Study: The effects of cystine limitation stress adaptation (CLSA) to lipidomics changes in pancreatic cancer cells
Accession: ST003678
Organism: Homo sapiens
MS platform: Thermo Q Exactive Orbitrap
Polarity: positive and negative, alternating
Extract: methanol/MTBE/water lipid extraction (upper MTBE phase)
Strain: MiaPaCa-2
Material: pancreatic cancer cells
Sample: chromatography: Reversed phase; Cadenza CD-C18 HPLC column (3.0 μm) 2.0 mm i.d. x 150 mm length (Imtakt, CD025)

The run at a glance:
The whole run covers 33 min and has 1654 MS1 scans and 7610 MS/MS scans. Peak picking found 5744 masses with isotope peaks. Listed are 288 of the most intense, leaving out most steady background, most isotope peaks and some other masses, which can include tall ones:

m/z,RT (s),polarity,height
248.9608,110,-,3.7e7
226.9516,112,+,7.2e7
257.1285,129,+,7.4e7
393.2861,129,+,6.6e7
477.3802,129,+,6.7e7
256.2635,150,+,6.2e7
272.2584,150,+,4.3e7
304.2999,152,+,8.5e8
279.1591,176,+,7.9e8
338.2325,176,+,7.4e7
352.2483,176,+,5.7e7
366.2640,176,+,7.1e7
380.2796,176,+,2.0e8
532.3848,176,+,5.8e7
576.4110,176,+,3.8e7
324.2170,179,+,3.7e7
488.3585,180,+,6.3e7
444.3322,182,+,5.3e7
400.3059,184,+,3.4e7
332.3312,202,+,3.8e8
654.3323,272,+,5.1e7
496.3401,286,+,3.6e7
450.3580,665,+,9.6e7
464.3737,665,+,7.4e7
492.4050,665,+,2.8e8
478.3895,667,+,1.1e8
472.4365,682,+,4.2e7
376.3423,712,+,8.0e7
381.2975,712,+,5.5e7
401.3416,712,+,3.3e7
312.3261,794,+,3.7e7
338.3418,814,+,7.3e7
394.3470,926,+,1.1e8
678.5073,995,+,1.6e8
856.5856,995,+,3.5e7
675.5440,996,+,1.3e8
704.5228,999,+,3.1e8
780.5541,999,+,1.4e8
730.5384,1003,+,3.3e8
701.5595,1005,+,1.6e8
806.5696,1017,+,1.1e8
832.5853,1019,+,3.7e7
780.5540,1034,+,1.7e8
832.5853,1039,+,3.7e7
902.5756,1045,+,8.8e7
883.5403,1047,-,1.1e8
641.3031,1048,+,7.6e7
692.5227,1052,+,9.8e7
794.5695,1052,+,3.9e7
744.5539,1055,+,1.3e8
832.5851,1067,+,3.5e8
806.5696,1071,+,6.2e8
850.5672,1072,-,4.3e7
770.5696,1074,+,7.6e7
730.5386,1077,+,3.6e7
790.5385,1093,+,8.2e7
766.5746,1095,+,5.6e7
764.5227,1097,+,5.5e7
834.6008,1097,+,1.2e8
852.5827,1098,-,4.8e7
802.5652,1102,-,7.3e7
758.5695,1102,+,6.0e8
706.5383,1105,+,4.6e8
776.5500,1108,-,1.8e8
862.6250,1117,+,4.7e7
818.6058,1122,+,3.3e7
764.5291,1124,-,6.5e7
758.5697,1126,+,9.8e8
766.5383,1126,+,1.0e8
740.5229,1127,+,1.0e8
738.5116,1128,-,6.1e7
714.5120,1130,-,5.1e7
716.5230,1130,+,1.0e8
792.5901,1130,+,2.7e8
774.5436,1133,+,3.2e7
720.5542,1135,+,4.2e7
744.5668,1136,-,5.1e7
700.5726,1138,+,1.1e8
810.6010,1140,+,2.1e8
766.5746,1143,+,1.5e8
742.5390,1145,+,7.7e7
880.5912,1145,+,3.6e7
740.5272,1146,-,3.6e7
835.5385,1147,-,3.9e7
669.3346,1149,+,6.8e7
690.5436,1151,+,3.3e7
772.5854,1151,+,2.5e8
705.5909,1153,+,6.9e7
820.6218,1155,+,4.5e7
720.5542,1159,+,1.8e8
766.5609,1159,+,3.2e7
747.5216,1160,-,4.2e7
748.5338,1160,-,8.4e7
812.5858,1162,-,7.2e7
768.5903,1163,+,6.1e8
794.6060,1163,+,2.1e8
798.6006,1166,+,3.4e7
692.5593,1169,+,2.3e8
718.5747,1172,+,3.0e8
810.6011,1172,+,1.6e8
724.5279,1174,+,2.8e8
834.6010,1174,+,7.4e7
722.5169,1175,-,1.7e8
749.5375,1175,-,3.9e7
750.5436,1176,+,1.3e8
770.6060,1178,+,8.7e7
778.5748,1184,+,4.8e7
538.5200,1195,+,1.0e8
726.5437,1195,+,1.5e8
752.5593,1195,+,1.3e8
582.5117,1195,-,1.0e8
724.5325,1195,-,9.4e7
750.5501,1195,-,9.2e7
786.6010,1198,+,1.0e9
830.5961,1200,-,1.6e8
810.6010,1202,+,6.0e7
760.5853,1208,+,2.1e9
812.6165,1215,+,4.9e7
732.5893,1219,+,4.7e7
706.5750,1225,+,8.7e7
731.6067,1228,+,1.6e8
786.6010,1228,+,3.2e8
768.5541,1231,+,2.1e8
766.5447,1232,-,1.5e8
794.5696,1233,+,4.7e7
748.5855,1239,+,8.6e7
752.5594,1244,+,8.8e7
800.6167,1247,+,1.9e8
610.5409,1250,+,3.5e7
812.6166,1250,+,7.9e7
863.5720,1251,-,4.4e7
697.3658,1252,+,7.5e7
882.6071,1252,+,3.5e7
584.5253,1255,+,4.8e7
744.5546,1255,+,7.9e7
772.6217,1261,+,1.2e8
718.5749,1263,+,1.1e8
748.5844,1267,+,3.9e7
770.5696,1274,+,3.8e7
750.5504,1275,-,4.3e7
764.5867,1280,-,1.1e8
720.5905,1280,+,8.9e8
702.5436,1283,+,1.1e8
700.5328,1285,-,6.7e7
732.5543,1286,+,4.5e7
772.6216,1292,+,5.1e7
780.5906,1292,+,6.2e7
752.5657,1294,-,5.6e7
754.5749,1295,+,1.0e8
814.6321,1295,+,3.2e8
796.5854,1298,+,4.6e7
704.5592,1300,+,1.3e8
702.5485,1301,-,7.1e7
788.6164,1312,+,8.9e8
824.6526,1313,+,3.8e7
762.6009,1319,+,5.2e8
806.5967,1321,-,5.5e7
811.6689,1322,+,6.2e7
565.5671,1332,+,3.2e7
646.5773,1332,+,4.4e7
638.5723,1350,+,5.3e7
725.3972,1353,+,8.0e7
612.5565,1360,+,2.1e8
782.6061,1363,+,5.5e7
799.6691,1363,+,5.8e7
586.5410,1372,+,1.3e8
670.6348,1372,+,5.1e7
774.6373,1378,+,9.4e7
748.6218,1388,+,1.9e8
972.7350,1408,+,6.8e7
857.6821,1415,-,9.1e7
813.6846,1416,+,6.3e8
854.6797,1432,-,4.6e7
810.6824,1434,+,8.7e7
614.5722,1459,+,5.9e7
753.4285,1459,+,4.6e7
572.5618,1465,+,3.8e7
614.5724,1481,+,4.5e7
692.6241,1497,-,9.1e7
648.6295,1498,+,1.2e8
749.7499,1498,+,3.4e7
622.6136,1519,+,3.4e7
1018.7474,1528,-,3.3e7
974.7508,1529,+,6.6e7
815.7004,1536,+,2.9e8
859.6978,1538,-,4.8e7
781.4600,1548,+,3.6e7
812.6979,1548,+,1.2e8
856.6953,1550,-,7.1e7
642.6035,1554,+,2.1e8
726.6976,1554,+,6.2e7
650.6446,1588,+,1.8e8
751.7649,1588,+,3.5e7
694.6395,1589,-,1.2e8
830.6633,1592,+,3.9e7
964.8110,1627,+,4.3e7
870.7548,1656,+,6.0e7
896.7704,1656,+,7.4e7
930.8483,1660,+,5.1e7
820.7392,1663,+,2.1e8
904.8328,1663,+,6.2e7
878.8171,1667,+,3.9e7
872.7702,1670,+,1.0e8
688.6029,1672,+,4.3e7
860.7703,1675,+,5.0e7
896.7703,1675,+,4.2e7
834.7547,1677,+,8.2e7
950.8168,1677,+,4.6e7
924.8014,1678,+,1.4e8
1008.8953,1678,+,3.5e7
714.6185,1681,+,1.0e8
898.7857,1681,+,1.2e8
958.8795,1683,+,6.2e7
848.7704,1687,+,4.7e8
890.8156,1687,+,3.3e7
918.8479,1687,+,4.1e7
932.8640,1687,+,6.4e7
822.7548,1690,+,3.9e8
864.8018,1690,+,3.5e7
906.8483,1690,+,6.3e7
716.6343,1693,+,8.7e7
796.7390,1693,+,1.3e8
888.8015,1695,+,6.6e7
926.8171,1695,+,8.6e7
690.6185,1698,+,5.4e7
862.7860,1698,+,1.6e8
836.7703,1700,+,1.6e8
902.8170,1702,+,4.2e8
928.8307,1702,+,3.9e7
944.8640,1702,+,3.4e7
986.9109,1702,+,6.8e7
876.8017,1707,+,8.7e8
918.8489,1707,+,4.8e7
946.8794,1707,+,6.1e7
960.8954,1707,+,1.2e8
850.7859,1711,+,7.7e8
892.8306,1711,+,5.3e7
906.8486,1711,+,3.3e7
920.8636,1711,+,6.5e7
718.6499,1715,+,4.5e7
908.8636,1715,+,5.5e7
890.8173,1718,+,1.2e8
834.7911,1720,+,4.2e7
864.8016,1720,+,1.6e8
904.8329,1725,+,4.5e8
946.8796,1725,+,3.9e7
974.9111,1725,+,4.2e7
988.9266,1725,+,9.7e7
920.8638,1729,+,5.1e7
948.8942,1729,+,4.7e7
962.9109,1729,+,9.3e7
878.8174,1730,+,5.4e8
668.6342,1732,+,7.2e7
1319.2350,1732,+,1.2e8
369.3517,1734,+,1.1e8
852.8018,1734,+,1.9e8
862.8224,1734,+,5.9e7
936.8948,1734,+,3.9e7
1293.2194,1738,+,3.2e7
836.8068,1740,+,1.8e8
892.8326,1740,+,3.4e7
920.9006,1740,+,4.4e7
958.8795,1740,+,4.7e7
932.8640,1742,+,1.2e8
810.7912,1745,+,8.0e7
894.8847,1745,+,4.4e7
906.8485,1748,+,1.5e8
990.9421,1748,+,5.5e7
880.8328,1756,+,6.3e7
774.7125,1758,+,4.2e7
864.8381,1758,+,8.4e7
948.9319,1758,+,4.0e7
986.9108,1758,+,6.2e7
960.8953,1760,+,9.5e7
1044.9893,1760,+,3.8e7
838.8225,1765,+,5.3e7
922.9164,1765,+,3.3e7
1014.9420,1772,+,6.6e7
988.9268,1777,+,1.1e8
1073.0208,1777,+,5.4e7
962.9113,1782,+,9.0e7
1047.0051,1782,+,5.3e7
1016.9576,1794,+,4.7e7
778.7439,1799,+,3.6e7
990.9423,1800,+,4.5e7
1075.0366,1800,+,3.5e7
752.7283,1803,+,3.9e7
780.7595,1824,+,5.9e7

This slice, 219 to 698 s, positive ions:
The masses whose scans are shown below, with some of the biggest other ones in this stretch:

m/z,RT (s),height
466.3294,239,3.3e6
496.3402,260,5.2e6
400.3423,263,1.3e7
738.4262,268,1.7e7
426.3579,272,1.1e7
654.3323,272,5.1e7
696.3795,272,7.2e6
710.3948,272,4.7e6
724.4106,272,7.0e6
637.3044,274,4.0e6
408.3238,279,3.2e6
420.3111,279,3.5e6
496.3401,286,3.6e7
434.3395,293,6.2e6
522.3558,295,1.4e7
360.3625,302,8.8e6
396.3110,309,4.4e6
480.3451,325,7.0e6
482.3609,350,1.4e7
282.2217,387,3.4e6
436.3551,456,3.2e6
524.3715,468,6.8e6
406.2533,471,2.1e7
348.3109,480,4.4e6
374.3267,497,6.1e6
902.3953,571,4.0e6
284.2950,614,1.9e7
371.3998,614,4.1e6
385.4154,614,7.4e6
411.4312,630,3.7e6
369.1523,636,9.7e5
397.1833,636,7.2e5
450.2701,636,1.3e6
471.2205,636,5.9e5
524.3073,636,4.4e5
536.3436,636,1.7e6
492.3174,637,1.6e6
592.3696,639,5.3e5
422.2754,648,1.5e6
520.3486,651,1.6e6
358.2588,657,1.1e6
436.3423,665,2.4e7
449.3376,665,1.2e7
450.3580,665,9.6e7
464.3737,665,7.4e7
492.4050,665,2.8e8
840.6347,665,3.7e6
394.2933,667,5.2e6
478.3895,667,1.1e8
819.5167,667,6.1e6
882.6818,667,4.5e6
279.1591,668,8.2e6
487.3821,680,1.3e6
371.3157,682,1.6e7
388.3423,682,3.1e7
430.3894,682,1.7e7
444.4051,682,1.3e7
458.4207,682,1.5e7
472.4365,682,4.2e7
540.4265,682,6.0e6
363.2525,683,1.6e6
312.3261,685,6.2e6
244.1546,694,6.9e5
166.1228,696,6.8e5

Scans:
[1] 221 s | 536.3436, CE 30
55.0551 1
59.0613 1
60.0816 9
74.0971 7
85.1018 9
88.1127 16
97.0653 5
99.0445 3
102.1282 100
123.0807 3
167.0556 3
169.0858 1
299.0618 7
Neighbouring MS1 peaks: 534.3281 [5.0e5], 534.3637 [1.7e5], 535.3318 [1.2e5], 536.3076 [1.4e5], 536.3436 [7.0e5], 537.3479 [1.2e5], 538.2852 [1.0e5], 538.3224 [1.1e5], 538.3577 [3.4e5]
Formula candidates: C26H50NO10+, score 0.83. Under C26H50NO10+: assigned product ions: 97.0653 C6H9O+, 85.1018 C6H13+.

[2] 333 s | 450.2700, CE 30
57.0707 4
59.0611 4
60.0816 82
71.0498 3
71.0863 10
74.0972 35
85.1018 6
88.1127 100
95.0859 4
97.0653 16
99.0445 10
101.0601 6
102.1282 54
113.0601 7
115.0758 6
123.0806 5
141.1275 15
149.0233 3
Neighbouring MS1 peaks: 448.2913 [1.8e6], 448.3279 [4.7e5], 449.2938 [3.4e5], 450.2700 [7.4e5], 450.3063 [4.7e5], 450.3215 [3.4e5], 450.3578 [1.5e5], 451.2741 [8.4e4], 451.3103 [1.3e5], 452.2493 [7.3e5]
Tentative composition C21H40NO9+. The call may need more than this one scan. Estimated probability 0.75. The spectrum may be mixed.
Fragment ions: 141.1275 = C9H17O+; 123.0806 = C8H11O+; 115.0758 = C6H11O2+; 113.0601 = C6H9O2+; 101.0601 = C5H9O2+; 99.0445 = C5H7O2+; 97.0653 = C6H9O+; 85.1018 = C6H13+; 71.0863 = C5H11+

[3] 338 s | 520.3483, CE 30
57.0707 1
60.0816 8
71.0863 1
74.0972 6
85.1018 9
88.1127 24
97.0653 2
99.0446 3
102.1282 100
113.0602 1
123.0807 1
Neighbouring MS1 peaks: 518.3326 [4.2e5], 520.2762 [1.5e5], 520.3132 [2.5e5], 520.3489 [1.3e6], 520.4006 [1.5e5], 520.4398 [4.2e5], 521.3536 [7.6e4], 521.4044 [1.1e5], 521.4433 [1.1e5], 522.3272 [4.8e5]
Formula candidates: C26H50NO9+, score 0.85. Under C26H50NO9+: fragments: 102.1282 C6H16N+, 88.1127 C5H14N+, 85.1018 C6H13+, 74.0972 C4H12N+, 60.0816 C3H10N+.

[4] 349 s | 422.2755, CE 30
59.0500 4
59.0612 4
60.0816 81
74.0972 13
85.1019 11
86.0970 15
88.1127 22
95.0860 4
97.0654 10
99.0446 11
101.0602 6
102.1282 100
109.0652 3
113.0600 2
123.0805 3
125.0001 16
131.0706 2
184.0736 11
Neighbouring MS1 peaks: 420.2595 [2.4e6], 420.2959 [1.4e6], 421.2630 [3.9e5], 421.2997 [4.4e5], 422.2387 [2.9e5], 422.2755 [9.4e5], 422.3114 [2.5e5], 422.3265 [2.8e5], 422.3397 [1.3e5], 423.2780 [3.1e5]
Low-mass fragments fit 102.1282 C6H16N+, 101.0602 C5H9O2+, 99.0446 C5H7O2+, 97.0654 C6H9O+, 88.1127 C5H14N+, 86.0970 C5H12N+, 85.1019 C6H13+, 74.0972 C4H12N+. The spectrum may be mixed.

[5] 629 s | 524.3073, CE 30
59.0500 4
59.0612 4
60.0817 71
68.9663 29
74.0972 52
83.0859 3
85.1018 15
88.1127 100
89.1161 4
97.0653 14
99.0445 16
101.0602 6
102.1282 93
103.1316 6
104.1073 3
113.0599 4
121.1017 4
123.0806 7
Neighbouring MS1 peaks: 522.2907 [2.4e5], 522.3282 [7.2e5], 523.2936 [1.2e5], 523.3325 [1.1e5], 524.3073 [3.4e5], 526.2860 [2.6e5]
Low-mass fragments fit 123.0806 C8H11O+, 102.1282 C6H16N+, 101.0602 C5H9O2+, 99.0445 C5H7O2+, 97.0653 C6H9O+, 88.1127 C5H14N+, 85.1018 C6H13+, 74.0972 C4H12N+.

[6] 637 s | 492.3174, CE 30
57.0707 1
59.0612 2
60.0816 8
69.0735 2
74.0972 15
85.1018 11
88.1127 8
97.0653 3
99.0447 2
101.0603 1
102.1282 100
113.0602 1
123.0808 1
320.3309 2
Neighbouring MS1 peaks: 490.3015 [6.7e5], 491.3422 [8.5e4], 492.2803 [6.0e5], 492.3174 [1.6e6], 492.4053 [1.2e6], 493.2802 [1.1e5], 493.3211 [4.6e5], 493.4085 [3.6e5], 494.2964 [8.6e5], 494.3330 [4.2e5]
Low-mass fragments fit 102.1282 C6H16N+, 88.1127 C5H14N+, 85.1018 C6H13+, 74.0972 C4H12N+. Formula candidates: C24H46NO9+, score 0.83. The spectrum may be mixed.

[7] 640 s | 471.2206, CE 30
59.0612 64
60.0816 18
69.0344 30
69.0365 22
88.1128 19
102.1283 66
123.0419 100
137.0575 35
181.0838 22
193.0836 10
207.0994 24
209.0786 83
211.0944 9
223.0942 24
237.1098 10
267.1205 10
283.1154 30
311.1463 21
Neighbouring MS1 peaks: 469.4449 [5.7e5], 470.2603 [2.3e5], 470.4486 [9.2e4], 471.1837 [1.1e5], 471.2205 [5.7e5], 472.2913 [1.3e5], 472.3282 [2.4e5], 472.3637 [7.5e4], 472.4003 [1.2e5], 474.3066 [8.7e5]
Low-mass fragments fit 102.1283 C6H16N+, 88.1128 C5H14N+.

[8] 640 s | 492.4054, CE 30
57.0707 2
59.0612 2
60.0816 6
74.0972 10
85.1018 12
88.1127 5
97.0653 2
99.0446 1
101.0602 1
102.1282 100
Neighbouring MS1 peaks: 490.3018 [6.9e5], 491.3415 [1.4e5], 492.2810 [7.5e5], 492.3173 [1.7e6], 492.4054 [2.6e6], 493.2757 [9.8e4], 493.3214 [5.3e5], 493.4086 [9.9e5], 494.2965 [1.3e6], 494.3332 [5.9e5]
Tentative composition C30H54NO4+. Estimated probability 0.81.
Fragment ions: 85.1018 = C6H13+

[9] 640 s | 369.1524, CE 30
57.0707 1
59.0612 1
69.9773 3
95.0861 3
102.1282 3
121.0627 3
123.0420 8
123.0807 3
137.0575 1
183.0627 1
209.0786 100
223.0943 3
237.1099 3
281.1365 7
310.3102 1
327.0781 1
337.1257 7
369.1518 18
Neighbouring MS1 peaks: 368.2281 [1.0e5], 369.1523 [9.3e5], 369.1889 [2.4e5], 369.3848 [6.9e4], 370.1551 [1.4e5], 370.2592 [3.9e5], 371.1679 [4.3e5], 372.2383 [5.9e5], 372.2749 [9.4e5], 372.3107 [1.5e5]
Ion C16H26NaO8+, likely [M+Na]+ of C16H26O8; structure open. Estimated probability 0.98.
Fragment ions: 369.1518 = C16H26NaO8+ precursor; 337.1257 = C15H22NaO7+; 281.1365 = C13H22NaO5+; 209.0786 = C9H14NaO4+; 123.0420 = C5H8NaO2+

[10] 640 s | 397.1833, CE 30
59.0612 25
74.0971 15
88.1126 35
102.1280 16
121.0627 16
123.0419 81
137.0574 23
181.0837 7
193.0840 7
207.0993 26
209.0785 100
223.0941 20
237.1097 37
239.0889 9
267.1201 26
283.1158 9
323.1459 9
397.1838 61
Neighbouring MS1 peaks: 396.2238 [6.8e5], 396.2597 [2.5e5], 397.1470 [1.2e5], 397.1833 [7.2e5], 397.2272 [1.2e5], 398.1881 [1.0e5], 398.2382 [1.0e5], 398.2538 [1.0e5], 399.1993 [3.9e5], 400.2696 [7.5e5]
Ion C18H30NaO8+, likely [M+Na]+ of C18H30O8; structure open. Estimated probability 0.94.
Fragment ions: 397.1838 = C18H30NaO8+ precursor; 323.1459 = C15H24NaO6+; 283.1158 = C12H20NaO6+; 267.1201 = C12H20NaO5+; 239.0889 = C10H16NaO5+; 237.1097 = C11H18NaO4+; 223.0941 = C10H16NaO4+; 209.0785 = C9H14NaO4+; 207.0993 = C10H16NaO3+; 193.0840 = C9H14NaO3+; 181.0837 = C8H14NaO3+; 137.0574 = C6H10NaO2+; 123.0419 = C5H8NaO2+; 121.0627 = C6H10NaO+

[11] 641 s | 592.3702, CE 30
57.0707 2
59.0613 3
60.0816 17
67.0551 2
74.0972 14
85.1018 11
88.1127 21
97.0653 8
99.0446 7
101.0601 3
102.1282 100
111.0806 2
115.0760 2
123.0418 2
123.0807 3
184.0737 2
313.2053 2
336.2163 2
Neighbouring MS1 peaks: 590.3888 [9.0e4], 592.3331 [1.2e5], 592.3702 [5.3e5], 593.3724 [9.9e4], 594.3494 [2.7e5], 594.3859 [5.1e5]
Formula candidates: C29H54NO11+, score 0.69. Under C29H54NO11+: peaks explained: 99.0446 C5H7O2+, 97.0653 C6H9O+, 85.1018 C6H13+.

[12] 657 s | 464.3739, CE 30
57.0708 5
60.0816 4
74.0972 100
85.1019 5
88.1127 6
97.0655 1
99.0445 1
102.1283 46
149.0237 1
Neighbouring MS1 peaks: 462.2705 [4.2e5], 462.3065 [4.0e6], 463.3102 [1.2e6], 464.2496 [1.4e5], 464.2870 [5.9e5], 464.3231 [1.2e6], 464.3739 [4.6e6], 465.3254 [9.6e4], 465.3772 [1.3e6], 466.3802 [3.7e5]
Tentative composition C28H50NO4+. Estimated probability 0.78.
Fragment ions: 102.1283 = C6H16N+; 88.1127 = C5H14N+; 85.1019 = C6H13+; 74.0972 = C4H12N+; 57.0708 = C4H9+

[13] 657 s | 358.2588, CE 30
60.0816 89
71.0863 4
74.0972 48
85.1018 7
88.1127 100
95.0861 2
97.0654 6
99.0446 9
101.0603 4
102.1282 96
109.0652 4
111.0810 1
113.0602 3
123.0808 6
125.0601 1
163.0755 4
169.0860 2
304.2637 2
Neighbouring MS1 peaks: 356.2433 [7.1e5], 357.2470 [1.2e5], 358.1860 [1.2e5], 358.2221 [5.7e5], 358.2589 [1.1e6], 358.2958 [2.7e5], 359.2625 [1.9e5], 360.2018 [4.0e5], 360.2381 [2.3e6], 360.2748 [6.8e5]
Tentative composition C19H36NO5+. Estimated probability 0.79.
Fragment ions: 123.0808 = C8H11O+; 102.1282 = C6H16N+; 99.0446 = C5H7O2+; 97.0654 = C6H9O+; 88.1127 = C5H14N+; 85.1018 = C6H13+; 74.0972 = C4H12N+; 60.0816 = C3H10N+

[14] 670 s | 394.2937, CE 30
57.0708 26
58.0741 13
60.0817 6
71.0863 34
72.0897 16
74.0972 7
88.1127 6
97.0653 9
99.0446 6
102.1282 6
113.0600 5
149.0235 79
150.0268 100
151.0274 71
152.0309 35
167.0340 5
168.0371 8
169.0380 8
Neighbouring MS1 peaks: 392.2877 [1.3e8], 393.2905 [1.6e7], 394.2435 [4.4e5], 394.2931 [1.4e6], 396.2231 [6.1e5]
Low-mass fragments fit 102.1282 C6H16N+, 99.0446 C5H7O2+, 97.0653 C6H9O+, 88.1127 C5H14N+, 74.0972 C4H12N+, 71.0863 C5H11+.

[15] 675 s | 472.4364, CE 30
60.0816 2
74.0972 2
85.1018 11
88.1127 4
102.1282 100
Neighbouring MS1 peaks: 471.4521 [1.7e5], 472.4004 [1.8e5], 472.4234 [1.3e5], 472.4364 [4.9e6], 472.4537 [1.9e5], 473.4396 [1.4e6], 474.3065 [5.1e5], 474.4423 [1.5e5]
Tentative composition C28H58NO4+. Estimated probability 0.88.
Fragment ions: 102.1282 = C6H16N+; 85.1018 = C6H13+

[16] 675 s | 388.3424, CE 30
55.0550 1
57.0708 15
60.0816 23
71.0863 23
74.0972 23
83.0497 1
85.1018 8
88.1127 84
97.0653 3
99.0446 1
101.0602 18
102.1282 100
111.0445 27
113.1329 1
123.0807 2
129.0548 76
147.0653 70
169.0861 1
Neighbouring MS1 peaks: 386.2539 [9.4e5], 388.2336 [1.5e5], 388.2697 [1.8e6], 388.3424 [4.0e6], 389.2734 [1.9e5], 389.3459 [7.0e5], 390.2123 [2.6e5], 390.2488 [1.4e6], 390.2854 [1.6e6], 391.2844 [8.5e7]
Composition C22H46NO4+; not identified further. Estimated probability 1.00.
Fragment ions: 147.0653 = C6H11O4+; 129.0548 = C6H9O3+; 111.0445 = C6H7O2+; 101.0602 = C5H9O2+; 85.1018 = C6H13+; 71.0863 = C5H11+; 57.0708 = C4H9+

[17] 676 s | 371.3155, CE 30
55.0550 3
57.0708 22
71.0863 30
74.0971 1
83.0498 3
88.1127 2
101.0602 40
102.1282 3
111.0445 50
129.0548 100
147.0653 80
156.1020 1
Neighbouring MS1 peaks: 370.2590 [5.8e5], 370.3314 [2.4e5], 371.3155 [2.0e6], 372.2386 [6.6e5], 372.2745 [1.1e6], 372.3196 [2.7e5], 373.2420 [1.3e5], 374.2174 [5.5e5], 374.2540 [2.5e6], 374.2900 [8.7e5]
C22H42O4, seen as [M+H]+. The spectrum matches Di(2-ethylhexyl) adipate, CCCCC(CC)COC(=O)CCCCC(=O)OCC(CC)CCCC (MSI level 2). Stereochemistry is not determined.
Fragment ions: 147.0653 = C6H11O4+; 129.0548 = C6H9O3+; 111.0445 = C6H7O2+; 101.0602 = C5H9O2+; 83.0498 = C5H7O+; 71.0863 = C5H11+; 57.0708 = C4H9+ from *CCCC; 55.0550 = C4H7+

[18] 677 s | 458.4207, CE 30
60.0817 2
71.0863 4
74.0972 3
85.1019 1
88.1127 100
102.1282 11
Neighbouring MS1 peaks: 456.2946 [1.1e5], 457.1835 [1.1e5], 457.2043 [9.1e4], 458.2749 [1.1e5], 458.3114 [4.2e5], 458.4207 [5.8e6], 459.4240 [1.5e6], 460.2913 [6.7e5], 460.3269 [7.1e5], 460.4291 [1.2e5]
Tentative composition C27H56NO4+. Estimated probability 0.71.
Fragment ions: 71.0863 = C5H11+

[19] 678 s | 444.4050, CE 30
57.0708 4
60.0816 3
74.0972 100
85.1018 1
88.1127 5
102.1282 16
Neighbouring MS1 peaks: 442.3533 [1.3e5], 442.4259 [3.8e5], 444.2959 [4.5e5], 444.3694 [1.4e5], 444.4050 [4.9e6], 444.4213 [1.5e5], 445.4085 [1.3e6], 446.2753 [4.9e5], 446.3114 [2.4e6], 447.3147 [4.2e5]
Tentative composition C26H54NO4+. Estimated probability 0.73.

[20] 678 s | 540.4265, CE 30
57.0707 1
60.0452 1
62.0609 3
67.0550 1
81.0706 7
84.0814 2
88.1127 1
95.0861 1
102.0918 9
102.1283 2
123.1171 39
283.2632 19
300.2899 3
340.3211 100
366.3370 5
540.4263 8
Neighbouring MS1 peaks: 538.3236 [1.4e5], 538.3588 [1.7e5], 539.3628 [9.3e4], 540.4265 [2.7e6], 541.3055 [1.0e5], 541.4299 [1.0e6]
Composition C31H58NO6+; not identified further. Estimated probability 0.99.
Fragment ions: 540.4263 = C31H58NO6+ precursor; 366.3370 = C23H44NO2+; 340.3211 = C21H42NO2+; 283.2632 = C18H35O2+; 123.1171 = C9H15+; 102.0918 = C5H12NO+; 81.0706 = C6H9+

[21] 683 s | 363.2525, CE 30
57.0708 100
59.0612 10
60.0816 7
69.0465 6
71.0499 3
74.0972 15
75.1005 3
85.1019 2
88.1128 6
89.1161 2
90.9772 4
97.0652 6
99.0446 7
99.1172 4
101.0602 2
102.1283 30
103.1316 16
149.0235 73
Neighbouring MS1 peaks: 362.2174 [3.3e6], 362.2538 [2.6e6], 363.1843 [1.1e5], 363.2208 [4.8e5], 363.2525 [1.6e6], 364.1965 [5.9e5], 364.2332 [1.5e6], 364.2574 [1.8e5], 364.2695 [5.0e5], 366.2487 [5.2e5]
Low-mass fragments fit 102.1283 C6H16N+, 99.0446 C5H7O2+, 97.0652 C6H9O+, 88.1128 C5H14N+, 74.0972 C4H12N+.

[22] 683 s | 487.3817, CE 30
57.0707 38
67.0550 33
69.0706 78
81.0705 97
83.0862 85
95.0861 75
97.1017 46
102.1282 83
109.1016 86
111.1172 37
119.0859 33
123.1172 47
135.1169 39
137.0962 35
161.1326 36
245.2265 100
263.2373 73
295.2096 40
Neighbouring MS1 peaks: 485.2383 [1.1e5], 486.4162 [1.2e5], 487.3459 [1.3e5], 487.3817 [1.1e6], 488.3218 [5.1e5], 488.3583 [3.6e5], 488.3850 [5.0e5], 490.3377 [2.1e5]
Low-mass fragments fit 161.1326 C12H17+, 137.0962 C9H13O+, 135.1169 C10H15+, 123.1172 C9H15+, 119.0859 C9H11+, 111.1172 C8H15+, 109.1016 C8H13+, 102.1282 C6H16N+, 97.1017 C7H13+, 95.0861 C7H11+, 83.0862 C6H11+, 81.0705 C6H9+, 69.0706 C5H9+, 67.0550 C5H7+.

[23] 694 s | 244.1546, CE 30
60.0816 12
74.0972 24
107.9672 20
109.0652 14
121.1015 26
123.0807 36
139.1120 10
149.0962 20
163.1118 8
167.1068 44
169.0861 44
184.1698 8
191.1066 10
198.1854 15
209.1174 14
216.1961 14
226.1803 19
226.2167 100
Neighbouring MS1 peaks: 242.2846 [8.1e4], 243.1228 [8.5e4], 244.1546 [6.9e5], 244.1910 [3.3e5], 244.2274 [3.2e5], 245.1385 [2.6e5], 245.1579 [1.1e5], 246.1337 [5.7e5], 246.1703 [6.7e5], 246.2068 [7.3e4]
Composition C12H22NO4+; not identified further. Estimated probability 1.00.
Fragment ions: 209.1174 = C12H17O3+; 191.1066 = C12H15O2+; 169.0861 = C9H13O3+; 167.1068 = C10H15O2+; 163.1118 = C11H15O+; 149.0962 = C10H13O+; 139.1120 = C9H15O+; 123.0807 = C8H11O+; 121.1015 = C9H13+; 109.0652 = C7H9O+

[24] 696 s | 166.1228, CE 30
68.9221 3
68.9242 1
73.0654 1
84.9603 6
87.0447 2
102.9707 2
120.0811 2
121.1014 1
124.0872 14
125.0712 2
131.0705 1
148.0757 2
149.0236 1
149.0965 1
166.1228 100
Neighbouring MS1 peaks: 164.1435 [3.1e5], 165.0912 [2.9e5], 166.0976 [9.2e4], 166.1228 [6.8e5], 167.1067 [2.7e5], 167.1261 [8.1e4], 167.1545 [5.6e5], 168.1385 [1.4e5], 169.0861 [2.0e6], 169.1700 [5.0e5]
Tentative composition C10H16NO+. The call may need more than this one scan.

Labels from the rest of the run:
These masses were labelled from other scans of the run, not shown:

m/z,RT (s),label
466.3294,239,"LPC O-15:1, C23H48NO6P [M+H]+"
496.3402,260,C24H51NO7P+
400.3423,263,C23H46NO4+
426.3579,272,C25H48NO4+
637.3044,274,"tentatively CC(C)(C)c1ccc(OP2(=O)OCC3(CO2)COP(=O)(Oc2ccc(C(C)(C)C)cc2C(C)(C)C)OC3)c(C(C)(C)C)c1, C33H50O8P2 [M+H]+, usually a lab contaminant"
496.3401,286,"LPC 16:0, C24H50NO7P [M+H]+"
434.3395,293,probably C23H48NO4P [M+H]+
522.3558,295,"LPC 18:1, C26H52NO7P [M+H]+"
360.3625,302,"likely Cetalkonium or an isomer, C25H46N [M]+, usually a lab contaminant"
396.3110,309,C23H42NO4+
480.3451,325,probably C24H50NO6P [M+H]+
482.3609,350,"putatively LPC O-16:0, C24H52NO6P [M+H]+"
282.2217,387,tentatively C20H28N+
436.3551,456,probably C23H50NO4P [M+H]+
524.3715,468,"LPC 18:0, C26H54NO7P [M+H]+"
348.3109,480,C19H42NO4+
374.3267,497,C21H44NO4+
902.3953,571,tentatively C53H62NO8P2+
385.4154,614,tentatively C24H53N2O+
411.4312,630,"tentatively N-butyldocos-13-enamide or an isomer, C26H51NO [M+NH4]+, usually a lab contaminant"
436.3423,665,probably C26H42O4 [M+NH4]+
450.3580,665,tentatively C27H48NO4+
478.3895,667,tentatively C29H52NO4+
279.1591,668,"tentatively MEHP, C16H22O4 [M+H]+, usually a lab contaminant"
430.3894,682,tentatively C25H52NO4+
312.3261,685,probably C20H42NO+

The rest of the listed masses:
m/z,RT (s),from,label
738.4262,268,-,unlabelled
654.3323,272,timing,"probably [M+NH4]+ of the molecule that gives 637.3044 (C33H50O8P2), usually a lab contaminant"
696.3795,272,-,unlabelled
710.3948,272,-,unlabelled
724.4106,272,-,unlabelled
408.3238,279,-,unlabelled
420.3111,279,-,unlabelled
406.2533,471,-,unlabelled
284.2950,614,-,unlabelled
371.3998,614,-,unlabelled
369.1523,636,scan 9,probably C16H26O8 [M+Na]+
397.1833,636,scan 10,probably C18H30O8 [M+Na]+
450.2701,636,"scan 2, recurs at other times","tentatively C21H40NO9+ (the spectrum may be mixed) (perhaps background, or a peak's tail)"
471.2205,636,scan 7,unlabelled
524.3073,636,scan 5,unlabelled
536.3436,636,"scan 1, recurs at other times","unlabelled (perhaps background, or a peak's tail)"
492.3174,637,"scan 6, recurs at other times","unlabelled (perhaps background, or a peak's tail)"
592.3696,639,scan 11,unlabelled
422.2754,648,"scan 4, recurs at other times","unlabelled (perhaps background, or a peak's tail)"
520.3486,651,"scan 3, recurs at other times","unlabelled (perhaps background, or a peak's tail)"
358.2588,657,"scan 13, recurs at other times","tentatively C19H36NO5+ (perhaps background, or a peak's tail)"
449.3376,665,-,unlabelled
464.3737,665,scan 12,tentatively C28H50NO4+
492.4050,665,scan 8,tentatively C30H54NO4+
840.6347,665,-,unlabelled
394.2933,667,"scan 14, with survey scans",probably an isotope peak of 391.2843
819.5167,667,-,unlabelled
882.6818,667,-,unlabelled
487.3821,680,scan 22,unlabelled
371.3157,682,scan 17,"putatively Di(2-ethylhexyl) adipate, C22H42O4 [M+H]+, usually a lab contaminant"
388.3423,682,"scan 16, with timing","probably [M+NH4]+ of the molecule that gives 371.3157 (putatively Di(2-ethylhexyl) adipate), usually a lab contaminant"
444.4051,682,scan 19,tentatively C26H54NO4+
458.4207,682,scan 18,tentatively C27H56NO4+
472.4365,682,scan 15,tentatively C28H58NO4+
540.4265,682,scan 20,C31H58NO6+
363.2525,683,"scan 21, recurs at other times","unlabelled (perhaps background, or a peak's tail)"
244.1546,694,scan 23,C12H22NO4+
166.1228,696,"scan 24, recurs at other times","tentatively C10H16NO+ (perhaps background, or a peak's tail)"

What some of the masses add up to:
- At 274 s, 2 masses probably come from one molecule, tentatively CC(C)(C)c1ccc(OP2(=O)OCC3(CO2)COP(=O)(Oc2ccc(C(C)(C)C)cc2C(C)(C)C)OC3)c(C(C)(C)C)c1 (C33H50O8P2), usually a lab contaminant: 637.3044 [M+H]+ and 654.3323 [M+NH4]+.
- At 682 s, 2 masses probably come from one molecule, putatively Di(2-ethylhexyl) adipate (C22H42O4), usually a lab contaminant: 371.3157 [M+H]+ and 388.3423 [M+NH4]+.